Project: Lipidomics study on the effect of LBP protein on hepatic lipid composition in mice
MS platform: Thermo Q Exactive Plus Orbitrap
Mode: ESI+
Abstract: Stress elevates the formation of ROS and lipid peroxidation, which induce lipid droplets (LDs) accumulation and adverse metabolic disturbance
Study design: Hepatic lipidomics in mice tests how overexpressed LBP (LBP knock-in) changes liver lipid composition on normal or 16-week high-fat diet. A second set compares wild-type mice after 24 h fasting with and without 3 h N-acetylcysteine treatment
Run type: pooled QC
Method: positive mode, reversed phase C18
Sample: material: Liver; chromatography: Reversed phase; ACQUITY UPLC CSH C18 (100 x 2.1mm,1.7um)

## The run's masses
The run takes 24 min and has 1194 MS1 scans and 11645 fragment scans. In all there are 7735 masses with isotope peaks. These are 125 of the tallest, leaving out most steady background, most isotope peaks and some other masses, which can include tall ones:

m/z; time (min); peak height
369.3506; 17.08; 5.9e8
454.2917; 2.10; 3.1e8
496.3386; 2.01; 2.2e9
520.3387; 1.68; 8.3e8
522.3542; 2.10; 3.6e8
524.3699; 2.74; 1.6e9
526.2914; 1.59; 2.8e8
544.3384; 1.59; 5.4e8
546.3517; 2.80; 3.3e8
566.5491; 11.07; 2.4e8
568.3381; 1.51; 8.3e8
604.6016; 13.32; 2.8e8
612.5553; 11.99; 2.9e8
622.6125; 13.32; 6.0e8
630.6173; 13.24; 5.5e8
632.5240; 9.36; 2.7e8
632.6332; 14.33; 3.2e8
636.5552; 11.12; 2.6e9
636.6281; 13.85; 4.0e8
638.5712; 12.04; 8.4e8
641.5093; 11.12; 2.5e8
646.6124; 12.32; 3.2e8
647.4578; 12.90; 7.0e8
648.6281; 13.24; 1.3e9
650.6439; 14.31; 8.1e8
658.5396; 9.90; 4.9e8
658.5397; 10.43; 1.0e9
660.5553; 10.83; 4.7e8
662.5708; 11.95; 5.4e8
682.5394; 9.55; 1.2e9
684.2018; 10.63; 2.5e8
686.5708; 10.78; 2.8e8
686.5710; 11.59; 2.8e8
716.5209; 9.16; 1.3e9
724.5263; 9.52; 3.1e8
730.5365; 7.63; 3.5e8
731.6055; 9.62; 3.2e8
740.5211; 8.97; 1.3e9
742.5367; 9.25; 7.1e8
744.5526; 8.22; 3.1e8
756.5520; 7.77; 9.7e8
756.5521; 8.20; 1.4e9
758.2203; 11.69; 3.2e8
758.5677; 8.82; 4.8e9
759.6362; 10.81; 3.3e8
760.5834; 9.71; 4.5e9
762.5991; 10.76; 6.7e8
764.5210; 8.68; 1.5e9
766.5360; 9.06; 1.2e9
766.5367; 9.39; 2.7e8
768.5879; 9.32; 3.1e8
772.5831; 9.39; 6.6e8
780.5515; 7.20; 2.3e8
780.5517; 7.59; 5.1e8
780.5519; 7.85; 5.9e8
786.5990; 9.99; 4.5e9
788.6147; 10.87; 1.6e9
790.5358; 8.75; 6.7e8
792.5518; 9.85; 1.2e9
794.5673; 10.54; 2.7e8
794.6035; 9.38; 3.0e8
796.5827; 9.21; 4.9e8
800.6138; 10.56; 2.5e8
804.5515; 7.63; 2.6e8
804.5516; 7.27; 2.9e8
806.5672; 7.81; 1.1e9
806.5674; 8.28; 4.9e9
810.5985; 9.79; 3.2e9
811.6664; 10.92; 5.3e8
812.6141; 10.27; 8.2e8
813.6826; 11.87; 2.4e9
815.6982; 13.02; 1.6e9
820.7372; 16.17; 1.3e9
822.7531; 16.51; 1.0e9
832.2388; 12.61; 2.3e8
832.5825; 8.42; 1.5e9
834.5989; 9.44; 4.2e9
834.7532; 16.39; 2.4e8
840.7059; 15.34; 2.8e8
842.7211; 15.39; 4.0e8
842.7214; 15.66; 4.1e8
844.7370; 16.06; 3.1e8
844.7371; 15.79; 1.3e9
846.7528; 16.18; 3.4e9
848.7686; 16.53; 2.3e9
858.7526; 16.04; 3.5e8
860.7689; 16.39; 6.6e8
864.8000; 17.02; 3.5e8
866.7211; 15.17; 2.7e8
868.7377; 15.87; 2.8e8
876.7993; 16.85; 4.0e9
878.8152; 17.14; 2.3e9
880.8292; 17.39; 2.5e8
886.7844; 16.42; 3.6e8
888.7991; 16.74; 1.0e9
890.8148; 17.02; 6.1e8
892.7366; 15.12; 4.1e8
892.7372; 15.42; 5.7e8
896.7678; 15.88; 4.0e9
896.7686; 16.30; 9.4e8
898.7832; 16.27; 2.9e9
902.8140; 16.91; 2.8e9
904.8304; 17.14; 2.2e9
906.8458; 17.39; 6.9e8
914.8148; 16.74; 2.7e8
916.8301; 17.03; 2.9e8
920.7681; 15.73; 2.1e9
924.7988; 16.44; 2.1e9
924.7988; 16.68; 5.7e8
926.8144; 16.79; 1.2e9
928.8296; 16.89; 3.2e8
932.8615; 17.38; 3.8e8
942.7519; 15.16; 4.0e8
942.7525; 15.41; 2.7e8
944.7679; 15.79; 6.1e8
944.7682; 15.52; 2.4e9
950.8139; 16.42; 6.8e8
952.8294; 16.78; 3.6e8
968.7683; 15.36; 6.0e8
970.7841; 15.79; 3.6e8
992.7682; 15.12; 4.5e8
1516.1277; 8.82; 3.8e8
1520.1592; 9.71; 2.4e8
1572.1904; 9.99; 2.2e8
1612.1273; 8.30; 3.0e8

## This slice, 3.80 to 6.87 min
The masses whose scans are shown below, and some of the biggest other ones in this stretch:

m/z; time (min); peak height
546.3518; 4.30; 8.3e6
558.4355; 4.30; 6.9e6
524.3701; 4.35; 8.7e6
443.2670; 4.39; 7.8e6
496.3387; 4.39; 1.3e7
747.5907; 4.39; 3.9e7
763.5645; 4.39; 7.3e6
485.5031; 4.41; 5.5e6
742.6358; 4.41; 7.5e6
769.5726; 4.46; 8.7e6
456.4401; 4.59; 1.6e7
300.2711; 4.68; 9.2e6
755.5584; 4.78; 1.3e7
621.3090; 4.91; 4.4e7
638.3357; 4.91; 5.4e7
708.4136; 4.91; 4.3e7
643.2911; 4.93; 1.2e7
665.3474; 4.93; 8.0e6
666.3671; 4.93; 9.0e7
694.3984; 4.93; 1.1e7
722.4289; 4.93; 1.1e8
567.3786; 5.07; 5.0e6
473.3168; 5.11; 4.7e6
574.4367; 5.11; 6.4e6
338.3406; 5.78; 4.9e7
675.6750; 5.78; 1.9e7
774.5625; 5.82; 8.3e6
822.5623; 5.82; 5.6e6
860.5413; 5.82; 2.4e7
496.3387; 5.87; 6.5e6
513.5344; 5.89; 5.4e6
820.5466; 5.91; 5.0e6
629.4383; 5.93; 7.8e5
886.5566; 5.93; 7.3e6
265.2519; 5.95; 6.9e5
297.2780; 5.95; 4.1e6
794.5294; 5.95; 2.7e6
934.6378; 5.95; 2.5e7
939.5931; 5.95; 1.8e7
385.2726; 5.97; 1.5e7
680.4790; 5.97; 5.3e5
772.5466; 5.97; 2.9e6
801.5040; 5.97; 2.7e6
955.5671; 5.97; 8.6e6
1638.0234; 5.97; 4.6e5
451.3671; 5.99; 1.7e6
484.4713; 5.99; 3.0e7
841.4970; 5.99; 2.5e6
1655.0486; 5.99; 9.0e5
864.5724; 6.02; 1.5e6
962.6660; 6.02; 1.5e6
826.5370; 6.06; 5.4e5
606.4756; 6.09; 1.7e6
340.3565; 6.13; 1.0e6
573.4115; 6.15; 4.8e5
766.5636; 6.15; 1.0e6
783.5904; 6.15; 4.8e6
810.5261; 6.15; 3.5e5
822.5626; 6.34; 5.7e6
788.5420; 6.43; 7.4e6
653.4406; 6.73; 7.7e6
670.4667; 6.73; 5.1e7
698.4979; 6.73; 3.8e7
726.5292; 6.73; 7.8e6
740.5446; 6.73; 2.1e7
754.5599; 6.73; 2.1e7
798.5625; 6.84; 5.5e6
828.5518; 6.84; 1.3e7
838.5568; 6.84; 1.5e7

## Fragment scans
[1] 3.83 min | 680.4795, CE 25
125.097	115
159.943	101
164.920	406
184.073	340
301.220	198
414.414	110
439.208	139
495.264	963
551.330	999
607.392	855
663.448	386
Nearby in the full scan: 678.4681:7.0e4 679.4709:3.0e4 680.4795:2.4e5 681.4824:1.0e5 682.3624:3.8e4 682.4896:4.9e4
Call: Composition C42H67NO4P+; not identified further. Another ion of the same compound would help confirm this. (p = 0.97).
Peak assignments: 125.097 C8H13O+; 184.073 C5H15NO4P+; 551.330 C34H48O4P+; 607.392 C38H56O4P+ loss of C4H11N

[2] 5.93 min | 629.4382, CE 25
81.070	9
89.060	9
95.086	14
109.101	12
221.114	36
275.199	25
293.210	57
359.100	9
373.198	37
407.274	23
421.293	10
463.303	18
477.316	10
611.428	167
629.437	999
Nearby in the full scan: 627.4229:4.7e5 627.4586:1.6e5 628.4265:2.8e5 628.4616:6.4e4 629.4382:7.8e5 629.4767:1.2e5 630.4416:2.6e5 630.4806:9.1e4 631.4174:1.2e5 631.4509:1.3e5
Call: Fragments with one fitting formula: 109.101 C8H13+, 95.086 C7H11+, 89.060 C4H9O2+, 81.070 C6H9+.

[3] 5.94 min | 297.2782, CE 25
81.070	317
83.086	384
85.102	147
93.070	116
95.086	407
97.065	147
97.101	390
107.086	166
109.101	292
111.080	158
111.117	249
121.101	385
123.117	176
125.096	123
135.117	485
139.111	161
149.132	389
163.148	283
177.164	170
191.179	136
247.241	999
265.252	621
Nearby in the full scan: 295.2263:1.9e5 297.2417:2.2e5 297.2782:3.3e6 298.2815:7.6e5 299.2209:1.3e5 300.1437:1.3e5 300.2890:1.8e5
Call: Ion C19H37O2+, likely [M+H]+ of C19H36O2; structure open. (p = 0.84). Class: Fatty Acyls.
Peak assignments: 81.070 C6H9+; 83.086 C6H11+; 85.102 C6H13+; 93.070 C7H9+; 95.086 C7H11+; 97.065 C6H9O+; 97.101 C7H13+; 107.086 C8H11+; 109.101 C8H13+; 111.080 C7H11O+; 111.117 C8H15+; 121.101 C9H13+; 123.117 C9H15+; 125.096 C8H13O+; 135.117 C10H15+; 139.111 C9H15O+; 149.132 C11H17+; 163.148 C12H19+; 247.241 C18H31+; 265.252 C18H33O+ loss of CH4O

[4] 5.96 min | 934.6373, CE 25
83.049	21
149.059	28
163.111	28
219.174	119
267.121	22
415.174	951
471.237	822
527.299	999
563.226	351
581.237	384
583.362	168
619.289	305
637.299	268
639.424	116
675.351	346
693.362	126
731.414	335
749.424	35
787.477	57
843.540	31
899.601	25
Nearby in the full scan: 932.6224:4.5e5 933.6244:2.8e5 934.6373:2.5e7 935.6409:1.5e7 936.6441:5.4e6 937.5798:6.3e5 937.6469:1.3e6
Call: [M+NH4]+ of C56H84O10; best candidate, uncertain: CC(C)(C)c1cc(CCC(=O)OCC(CO)(COC(=O)CCc2cc(C(C)(C)C)c(O)c(C(C)(C)C)c2)COC(=O)CCc2cc(C(C)(C)C)c(O)c(C(C)(C)C)c2)cc(C(C)(C)C)c1O. (p = 0.70).
Peak assignments: 471.237 C27H35O7+; 527.299 C31H43O7+; 581.237 C32H37O10+; 583.362 C35H51O7+; 637.299 C36H45O10+; 639.424 C39H59O7+; 693.362 C40H53O10+
Ranked candidates for C56H84O10 [M+NH4]+: CC(C)(C)c1cc(CCC(=O)OCC(CO)(COC(=O)CCc2cc(C(C)(C)C)c(O)c(C(C)(C)C)c2)COC(=O)CCc2cc(C(C)(C)C)c(O)c(C(C)(C)C)c2)cc(C(C)(C)C)c1O: 0.70; not listed: 0.30

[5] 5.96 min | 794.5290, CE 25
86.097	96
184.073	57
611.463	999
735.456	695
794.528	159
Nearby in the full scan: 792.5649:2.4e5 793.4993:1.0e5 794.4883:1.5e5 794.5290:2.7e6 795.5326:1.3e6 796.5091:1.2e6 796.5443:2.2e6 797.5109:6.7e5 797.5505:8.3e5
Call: Ion C42H78NNaO9P+, likely [M+Na]+ of C42H78NO9P; structure open. (p = 0.73).
Peak assignments: 86.097 C5H12N+; 735.456 C39H69NaO9P+ loss of C3H9N; 794.528 C42H78NNaO9P+ precursor

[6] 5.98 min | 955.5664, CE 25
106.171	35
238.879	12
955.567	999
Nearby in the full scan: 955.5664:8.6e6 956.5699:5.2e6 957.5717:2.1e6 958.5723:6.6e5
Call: Elutes with scan 4, and the two masses fit one molecule, C56H84O10, as [M+NH4]+ there and [M+K]+ here. So this ion is probably C56H84KO10+.

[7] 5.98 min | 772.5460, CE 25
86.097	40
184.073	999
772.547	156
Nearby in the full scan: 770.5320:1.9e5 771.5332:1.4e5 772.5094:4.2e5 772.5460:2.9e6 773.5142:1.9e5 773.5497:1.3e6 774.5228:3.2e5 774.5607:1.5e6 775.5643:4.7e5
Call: Elutes with scan 5, and the two masses fit one molecule, C42H78NO9P, as [M+Na]+ there and [M+H]+ here. Likely the lipid PC 34:3;O (C42H78NO9P, [M+H]+). (p = 0.87).
Peak assignments: 86.097 C5H12N+; 184.073 C5H15NO4P+; 772.547 C42H79NO9P+ precursor

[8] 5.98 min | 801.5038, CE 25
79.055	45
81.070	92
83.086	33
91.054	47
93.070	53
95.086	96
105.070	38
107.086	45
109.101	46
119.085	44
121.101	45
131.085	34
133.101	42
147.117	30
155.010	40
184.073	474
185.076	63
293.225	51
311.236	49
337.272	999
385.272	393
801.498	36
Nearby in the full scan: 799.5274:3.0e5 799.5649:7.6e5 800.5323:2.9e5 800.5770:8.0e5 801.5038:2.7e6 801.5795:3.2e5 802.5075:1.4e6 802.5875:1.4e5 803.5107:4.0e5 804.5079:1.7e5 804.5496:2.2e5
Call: Fragments with one fitting formula: 95.086 C7H11+, 93.070 C7H9+, 81.070 C6H9+.

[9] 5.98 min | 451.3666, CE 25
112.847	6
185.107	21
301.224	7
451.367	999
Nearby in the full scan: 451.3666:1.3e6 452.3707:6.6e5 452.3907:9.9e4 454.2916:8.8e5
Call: Best ion formula, uncertain: C30H47N2O+. (p = 0.80).
Peak assignments: 185.107 C12H13N2+; 451.367 C30H47N2O+ precursor
Ranked candidates for C30H46N2O [M+H]+: N-[4-(pyridin-4-ylmethyl)phenyl]octadecanamide, CCCCCCCCCCCCCCCCCC(=O)Nc1ccc(Cc2ccncc2)cc1: 0.14; N-(4-anilinophenyl)octadecanamide, CCCCCCCCCCCCCCCCCC(=O)Nc1ccc(Nc2ccccc2)cc1: 0.04; not listed: 0.82

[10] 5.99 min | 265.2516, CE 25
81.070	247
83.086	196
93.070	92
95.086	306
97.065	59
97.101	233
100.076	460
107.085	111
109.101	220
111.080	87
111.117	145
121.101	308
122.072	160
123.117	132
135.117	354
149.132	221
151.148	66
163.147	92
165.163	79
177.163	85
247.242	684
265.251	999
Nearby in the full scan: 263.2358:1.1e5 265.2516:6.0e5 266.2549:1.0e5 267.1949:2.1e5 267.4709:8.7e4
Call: Comes out with scan 3, whose fragments include this mass, so it may be a piece formed before the scan. From this scan alone: Precursor loses H2O to 247.242. Fragments with one fitting formula: 149.132 C11H17+, 135.117 C10H15+, 123.117 C9H15+, 121.101 C9H13+, 111.117 C8H15+, 109.101 C8H13+, 107.085 C8H11+, 97.101 C7H13+, 97.065 C6H9O+, 95.086 C7H11+, 93.070 C7H9+, 83.086 C6H11+, 81.070 C6H9+.

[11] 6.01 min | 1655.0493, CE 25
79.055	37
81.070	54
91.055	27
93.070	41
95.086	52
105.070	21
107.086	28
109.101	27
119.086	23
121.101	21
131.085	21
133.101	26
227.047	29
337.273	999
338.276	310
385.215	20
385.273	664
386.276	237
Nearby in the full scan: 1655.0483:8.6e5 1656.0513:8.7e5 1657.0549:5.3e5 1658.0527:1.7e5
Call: Best ion formula, uncertain: C92H154NO20P2+. Another ion of the same compound would help confirm this.

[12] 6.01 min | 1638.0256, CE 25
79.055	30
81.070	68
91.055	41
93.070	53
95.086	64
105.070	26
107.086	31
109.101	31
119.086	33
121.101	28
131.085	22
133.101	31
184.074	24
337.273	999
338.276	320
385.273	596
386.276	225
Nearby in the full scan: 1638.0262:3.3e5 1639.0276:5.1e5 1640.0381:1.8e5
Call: Best ion formula, uncertain: C92H151O20P2+. Another ion of the same compound would help confirm this.

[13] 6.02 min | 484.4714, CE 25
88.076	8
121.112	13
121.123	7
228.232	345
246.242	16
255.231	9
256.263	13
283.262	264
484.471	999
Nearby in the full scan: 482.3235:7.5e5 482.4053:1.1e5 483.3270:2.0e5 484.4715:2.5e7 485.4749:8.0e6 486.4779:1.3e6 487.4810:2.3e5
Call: Best ion formula, uncertain: C30H62NO3+. (p = 0.84). Class: Fatty Acyls.
Peak assignments: 228.232 C14H30NO+; 246.242 C14H32NO2+; 283.262 C18H35O2+; 484.471 C30H62NO3+ precursor
Ranked candidates for C30H61NO3 [M+H]+: CCCCCCCCCCCCCCCC(=O)OCCN(CCO)CCCCCCCCCC (in silico): 0.10; not listed: 0.90

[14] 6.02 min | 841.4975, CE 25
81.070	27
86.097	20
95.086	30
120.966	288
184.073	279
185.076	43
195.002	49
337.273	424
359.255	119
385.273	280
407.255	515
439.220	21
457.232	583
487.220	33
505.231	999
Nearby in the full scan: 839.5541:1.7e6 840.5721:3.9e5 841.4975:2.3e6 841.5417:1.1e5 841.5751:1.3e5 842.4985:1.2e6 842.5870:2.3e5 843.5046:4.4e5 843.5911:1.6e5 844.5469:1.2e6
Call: Best ion formula, uncertain: C46H75NaO10P+.
Peak assignments: 195.002 C3H9NaO6P+; 337.273 C19H38NaO3+; 359.255 C21H36NaO3+; 505.231 C25H39NaO7P+

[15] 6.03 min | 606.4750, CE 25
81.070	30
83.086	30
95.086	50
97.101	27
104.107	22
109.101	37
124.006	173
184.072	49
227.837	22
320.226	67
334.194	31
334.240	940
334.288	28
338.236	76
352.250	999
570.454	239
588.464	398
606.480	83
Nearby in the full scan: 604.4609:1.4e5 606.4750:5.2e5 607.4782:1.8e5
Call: Ion C33H68NO6S+, likely [M+H]+ of C33H67NO6S; structure open.

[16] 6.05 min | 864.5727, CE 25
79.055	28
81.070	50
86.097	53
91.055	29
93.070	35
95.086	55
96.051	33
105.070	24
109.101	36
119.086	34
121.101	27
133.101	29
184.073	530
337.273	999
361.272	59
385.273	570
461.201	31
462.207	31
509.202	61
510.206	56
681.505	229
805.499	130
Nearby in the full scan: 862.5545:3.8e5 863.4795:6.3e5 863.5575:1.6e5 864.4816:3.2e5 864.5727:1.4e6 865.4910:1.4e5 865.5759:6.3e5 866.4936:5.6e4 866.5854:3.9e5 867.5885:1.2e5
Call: Fragments with one fitting formula: 95.086 C7H11+, 86.097 C5H12N+.

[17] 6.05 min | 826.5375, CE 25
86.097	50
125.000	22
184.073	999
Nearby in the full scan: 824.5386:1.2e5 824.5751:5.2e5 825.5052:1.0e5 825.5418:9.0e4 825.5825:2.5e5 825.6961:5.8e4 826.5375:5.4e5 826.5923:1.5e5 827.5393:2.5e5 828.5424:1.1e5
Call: Lipid PC 40:10 (C48H76NO8P, [M+H]+); chains and positions are not fixed. (p = 0.99).
Peak assignments: 86.097 C5H12N+; 184.073 C5H15NO4P+

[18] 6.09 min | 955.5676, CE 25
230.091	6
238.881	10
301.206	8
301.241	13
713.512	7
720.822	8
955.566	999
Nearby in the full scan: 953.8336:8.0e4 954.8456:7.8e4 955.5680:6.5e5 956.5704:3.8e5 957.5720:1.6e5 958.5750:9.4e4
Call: Elutes with scan 4, and the two masses fit one molecule, C56H84O10, as [M+NH4]+ there and [M+K]+ here. The ion is then C56H84KO10+.

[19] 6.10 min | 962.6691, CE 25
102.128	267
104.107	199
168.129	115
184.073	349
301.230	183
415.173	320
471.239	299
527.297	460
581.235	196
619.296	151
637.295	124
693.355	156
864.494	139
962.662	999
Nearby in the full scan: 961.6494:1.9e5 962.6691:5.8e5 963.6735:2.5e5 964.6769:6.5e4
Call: Fragments with one fitting formula: 104.107 C5H14NO+, 102.128 C6H16N+. Often a marker: 104.107 (choline); isomers are possible.

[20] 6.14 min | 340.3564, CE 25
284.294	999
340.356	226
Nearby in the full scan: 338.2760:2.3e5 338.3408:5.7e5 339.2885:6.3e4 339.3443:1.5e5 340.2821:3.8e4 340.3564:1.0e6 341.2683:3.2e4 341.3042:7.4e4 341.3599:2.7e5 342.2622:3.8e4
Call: Composition C22H46NO+; not identified further. (p = 0.98).
Peak assignments: 284.294 C18H38NO+ loss of C4H8; 340.356 C22H46NO+ precursor

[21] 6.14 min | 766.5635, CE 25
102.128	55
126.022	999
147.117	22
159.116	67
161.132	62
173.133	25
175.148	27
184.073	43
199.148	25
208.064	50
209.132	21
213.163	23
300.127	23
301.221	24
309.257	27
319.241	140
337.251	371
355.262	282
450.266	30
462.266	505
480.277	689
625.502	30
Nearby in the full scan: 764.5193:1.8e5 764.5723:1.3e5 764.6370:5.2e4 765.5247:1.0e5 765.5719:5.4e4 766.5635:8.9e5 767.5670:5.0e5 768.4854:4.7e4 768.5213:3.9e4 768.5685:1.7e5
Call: Fragments with one fitting formula: 161.132 C12H17+, 102.128 C6H16N+.

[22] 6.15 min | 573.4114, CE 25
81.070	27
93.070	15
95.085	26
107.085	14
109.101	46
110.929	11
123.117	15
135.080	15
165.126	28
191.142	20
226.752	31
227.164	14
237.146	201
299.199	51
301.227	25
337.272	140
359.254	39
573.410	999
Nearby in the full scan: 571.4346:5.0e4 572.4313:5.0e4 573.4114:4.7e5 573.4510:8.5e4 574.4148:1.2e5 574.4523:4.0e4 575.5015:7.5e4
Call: Fragments with one fitting formula: 123.117 C9H15+, 109.101 C8H13+, 107.085 C8H11+, 95.085 C7H11+, 93.070 C7H9+, 81.070 C6H9+.

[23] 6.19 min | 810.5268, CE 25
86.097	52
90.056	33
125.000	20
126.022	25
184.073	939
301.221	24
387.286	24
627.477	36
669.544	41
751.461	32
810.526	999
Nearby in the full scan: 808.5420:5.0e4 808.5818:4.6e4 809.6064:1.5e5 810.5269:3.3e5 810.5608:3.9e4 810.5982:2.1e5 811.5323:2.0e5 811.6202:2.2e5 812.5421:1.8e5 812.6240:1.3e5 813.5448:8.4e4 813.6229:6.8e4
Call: Best ion formula, uncertain: C44H77NO10P+. (p = 0.67). Class: Glycerophospholipids.
Peak assignments: 86.097 C5H12N+; 184.073 C5H15NO4P+; 669.544 C43H73O5+; 810.526 C44H77NO10P+ precursor
Ranked candidates: CCCCCC=CCC1C(=CC2OC2CCCC(=O)OC(COC(=O)CCCCCCCCCCCCCCC)COP(=O)([O-])OCC[N+](C)(C)C)C(=O)CC1O as [M+H-H2O]+: 0.05; CCCCCC(=O)C=CC=CCCCCCCCC(=O)OC(COC(=O)CCCCCCCCc1oc(CCC)c(C)c1C)COP(=O)([O-])OCC[N+](C)(C)C as [M+H]+: 0.05; CCCCCC=CCC1C=CC(=O)C1=CC1OC1CCCC(=O)OC(COC(=O)CCCCCCCCCCCCCCC)COP(=O)(O)OCC[N+](C)(C)C as [M]+: 0.04; CCCCCCCCCCCCCCCC(=O)OCC(COP(=O)([O-])OCC[N+](C)(C)C)OC(=O)CCCC=CCC1C=CC(=O)C1=CC1OC1CCCCC as [M+H]+: 0.04; PC(DiMe(9,3)/DiMe(9,3)), CCCc1oc(CCCCCCCCC(=O)OCC(COP(=O)(O)OCC[N+](C)(C)C)OC(=O)CCCCCCCCc2oc(CCC)c(C)c2C)c(C)c1C as [M]+: 0.03; not listed: 0.79

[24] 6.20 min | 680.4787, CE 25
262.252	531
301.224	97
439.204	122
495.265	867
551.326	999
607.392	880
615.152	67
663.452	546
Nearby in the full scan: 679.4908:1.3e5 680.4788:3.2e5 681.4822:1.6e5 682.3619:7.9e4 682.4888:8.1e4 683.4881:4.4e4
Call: Composition C42H67NO4P+; not identified further.

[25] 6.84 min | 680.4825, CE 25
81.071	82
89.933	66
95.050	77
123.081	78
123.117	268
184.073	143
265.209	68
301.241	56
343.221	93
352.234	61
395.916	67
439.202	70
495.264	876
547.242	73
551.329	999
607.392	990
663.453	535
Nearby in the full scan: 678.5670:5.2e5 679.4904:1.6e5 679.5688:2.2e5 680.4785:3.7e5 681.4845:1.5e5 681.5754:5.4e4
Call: [M+NH4]+ of C42H63O4P; probably Tris(2,4-di-tert-butylphenyl)phosphate, CC(C)(C)c1ccc(OP(=O)(Oc2ccc(C(C)(C)C)cc2C(C)(C)C)Oc2ccc(C(C)(C)C)cc2C(C)(C)C)c(C(C)(C)C)c1 or a near isomer. (p = 0.74). Class: Organic phosphoric acids and derivatives.
Peak assignments: 81.071 C6H9+; 95.050 C6H7O+; 123.081 C8H11O+; 123.117 C9H15+; 184.073 C5H15NO4P+; 439.202 C26H32O4P+; 495.264 C30H40O4P+; 551.329 C34H48O4P+; 607.392 C38H56O4P+ loss of C4H11N; 663.453 C42H64O4P+ loss of NH3
Ranked candidates for C42H63O4P [M+NH4]+: Tris(2,4-di-tert-butylphenyl)phosphate, CC(C)(C)c1ccc(OP(=O)(Oc2ccc(C(C)(C)C)cc2C(C)(C)C)Oc2ccc(C(C)(C)C)cc2C(C)(C)C)c(C(C)(C)C)c1: 0.35; tris(3,5-ditert-butylphenyl) phosphate, CC(C)(C)c1cc(OP(=O)(Oc2cc(C(C)(C)C)cc(C(C)(C)C)c2)Oc2cc(C(C)(C)C)cc(C(C)(C)C)c2)cc(C(C)(C)C)c1: 0.04; not listed: 0.61

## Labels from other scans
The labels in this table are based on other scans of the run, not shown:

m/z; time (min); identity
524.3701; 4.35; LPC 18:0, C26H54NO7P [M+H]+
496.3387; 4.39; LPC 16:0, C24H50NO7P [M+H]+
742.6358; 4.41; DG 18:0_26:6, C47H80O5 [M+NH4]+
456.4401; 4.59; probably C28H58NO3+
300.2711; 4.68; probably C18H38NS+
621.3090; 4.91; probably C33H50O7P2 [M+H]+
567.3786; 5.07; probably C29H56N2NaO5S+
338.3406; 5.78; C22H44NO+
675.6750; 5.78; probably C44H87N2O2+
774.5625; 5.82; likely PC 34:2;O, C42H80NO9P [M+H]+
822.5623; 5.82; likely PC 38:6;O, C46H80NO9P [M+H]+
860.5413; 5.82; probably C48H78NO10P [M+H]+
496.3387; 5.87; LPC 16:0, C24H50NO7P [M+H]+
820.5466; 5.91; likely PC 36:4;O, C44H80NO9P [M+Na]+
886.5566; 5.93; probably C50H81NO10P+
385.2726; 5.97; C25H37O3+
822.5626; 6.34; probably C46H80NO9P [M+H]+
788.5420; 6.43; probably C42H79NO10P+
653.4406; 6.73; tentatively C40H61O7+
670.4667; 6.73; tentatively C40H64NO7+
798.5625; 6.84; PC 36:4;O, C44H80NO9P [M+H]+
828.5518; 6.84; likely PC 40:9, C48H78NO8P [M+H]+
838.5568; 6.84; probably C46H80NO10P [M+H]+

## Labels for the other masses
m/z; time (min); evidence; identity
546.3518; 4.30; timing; probably [M+Na]+ of the molecule that gives 524.3701 (LPC 18:0)
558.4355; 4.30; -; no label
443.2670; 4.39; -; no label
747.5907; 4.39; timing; probably [M+Na]+ of the molecule that gives 742.6358 (DG 18:0_26:6)
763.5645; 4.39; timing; probably [M+K]+ of the molecule that gives 742.6358 (DG 18:0_26:6)
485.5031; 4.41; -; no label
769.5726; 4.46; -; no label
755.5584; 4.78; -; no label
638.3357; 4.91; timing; probably [M+NH4]+ of the molecule that gives 621.3090 (C33H50O7P2)
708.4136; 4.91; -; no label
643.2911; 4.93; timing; probably [M+Na]+ of the molecule that gives 621.3090 (C33H50O7P2)
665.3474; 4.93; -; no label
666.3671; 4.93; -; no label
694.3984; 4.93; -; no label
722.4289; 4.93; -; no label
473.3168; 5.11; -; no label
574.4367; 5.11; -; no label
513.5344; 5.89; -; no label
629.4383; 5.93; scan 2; no label
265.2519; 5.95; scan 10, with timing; probably an in-source fragment of the molecule that gives 297.2780 (C19H36O2)
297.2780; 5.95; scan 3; probably C19H36O2 [M+H]+
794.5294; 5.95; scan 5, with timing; probably [M+Na]+ of the molecule that gives 772.5466 (likely PC 34:3;O)
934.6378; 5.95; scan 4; tentatively CC(C)(C)c1cc(CCC(=O)OCC(CO)(COC(=O)CCc2cc(C(C)(C)C)c(O)c(C(C)(C)C)c2)COC(=O)CCc2cc(C(C)(C)C)c(O)c(C(C)(C)C)c2)cc(C(C)(C)C)c1O, C56H84O10 [M+NH4]+, usually a lab contaminant
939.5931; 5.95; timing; probably [M+Na]+ of the molecule that gives 934.6378 (C56H84O10), usually a lab contaminant
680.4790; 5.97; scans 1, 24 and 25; likely Tris(2,4-di-tert-butylphenyl)phosphate or an isomer, C42H63O4P [M+NH4]+, usually a lab contaminant
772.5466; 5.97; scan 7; likely PC 34:3;O, C42H78NO9P [M+H]+
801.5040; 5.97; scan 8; no label
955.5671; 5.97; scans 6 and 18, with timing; probably [M+K]+ of the molecule that gives 934.6378 (C56H84O10), usually a lab contaminant
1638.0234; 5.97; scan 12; tentatively C92H151O20P2+
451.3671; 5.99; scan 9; tentatively C30H47N2O+
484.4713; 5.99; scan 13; tentatively C30H62NO3+
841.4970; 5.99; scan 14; tentatively C46H75NaO10P+
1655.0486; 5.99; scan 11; tentatively C92H154NO20P2+
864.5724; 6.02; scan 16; no label
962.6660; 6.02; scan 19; no label
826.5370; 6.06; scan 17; PC 40:10, C48H76NO8P [M+H]+
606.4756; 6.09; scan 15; probably C33H67NO6S [M+H]+
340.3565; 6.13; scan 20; C22H46NO+
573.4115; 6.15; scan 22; no label
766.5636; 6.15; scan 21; no label
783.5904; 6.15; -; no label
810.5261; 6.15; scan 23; tentatively C44H77NO10P+
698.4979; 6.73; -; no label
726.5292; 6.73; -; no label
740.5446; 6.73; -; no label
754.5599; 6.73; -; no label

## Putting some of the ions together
- At 4.35 min, 2 masses probably come from one molecule, LPC 18:0 (C26H54NO7P): 524.3701 [M+H]+ and 546.3518 [M+Na]+.
- At 4.41 min, 3 masses probably come from one molecule, DG 18:0_26:6 (C47H80O5): 742.6358 [M+NH4]+, 747.5907 [M+Na]+ and 763.5645 [M+K]+.
- At 4.91 min, 3 masses probably come from one molecule, C33H50O7P2: 621.3090 [M+H]+, 643.2911 [M+Na]+ and 638.3357 [M+NH4]+.
- At 5.95 min, 3 masses probably come from one molecule, tentatively CC(C)(C)c1cc(CCC(=O)OCC(CO)(COC(=O)CCc2cc(C(C)(C)C)c(O)c(C(C)(C)C)c2)COC(=O)CCc2cc(C(C)(C)C)c(O)c(C(C)(C)C)c2)cc(C(C)(C)C)c1O (C56H84O10), usually a lab contaminant: 934.6378 [M+NH4]+, 939.5931 [M+Na]+ and 955.5671 [M+K]+.
- At 5.95 min, 2 masses probably come from one molecule, C19H36O2: 297.2780 [M+H]+ and 265.2519 fragment.
- At 5.97 min, 2 masses probably come from one molecule, likely PC 34:3;O (C42H78NO9P): 772.5466 [M+H]+ and 794.5294 [M+Na]+.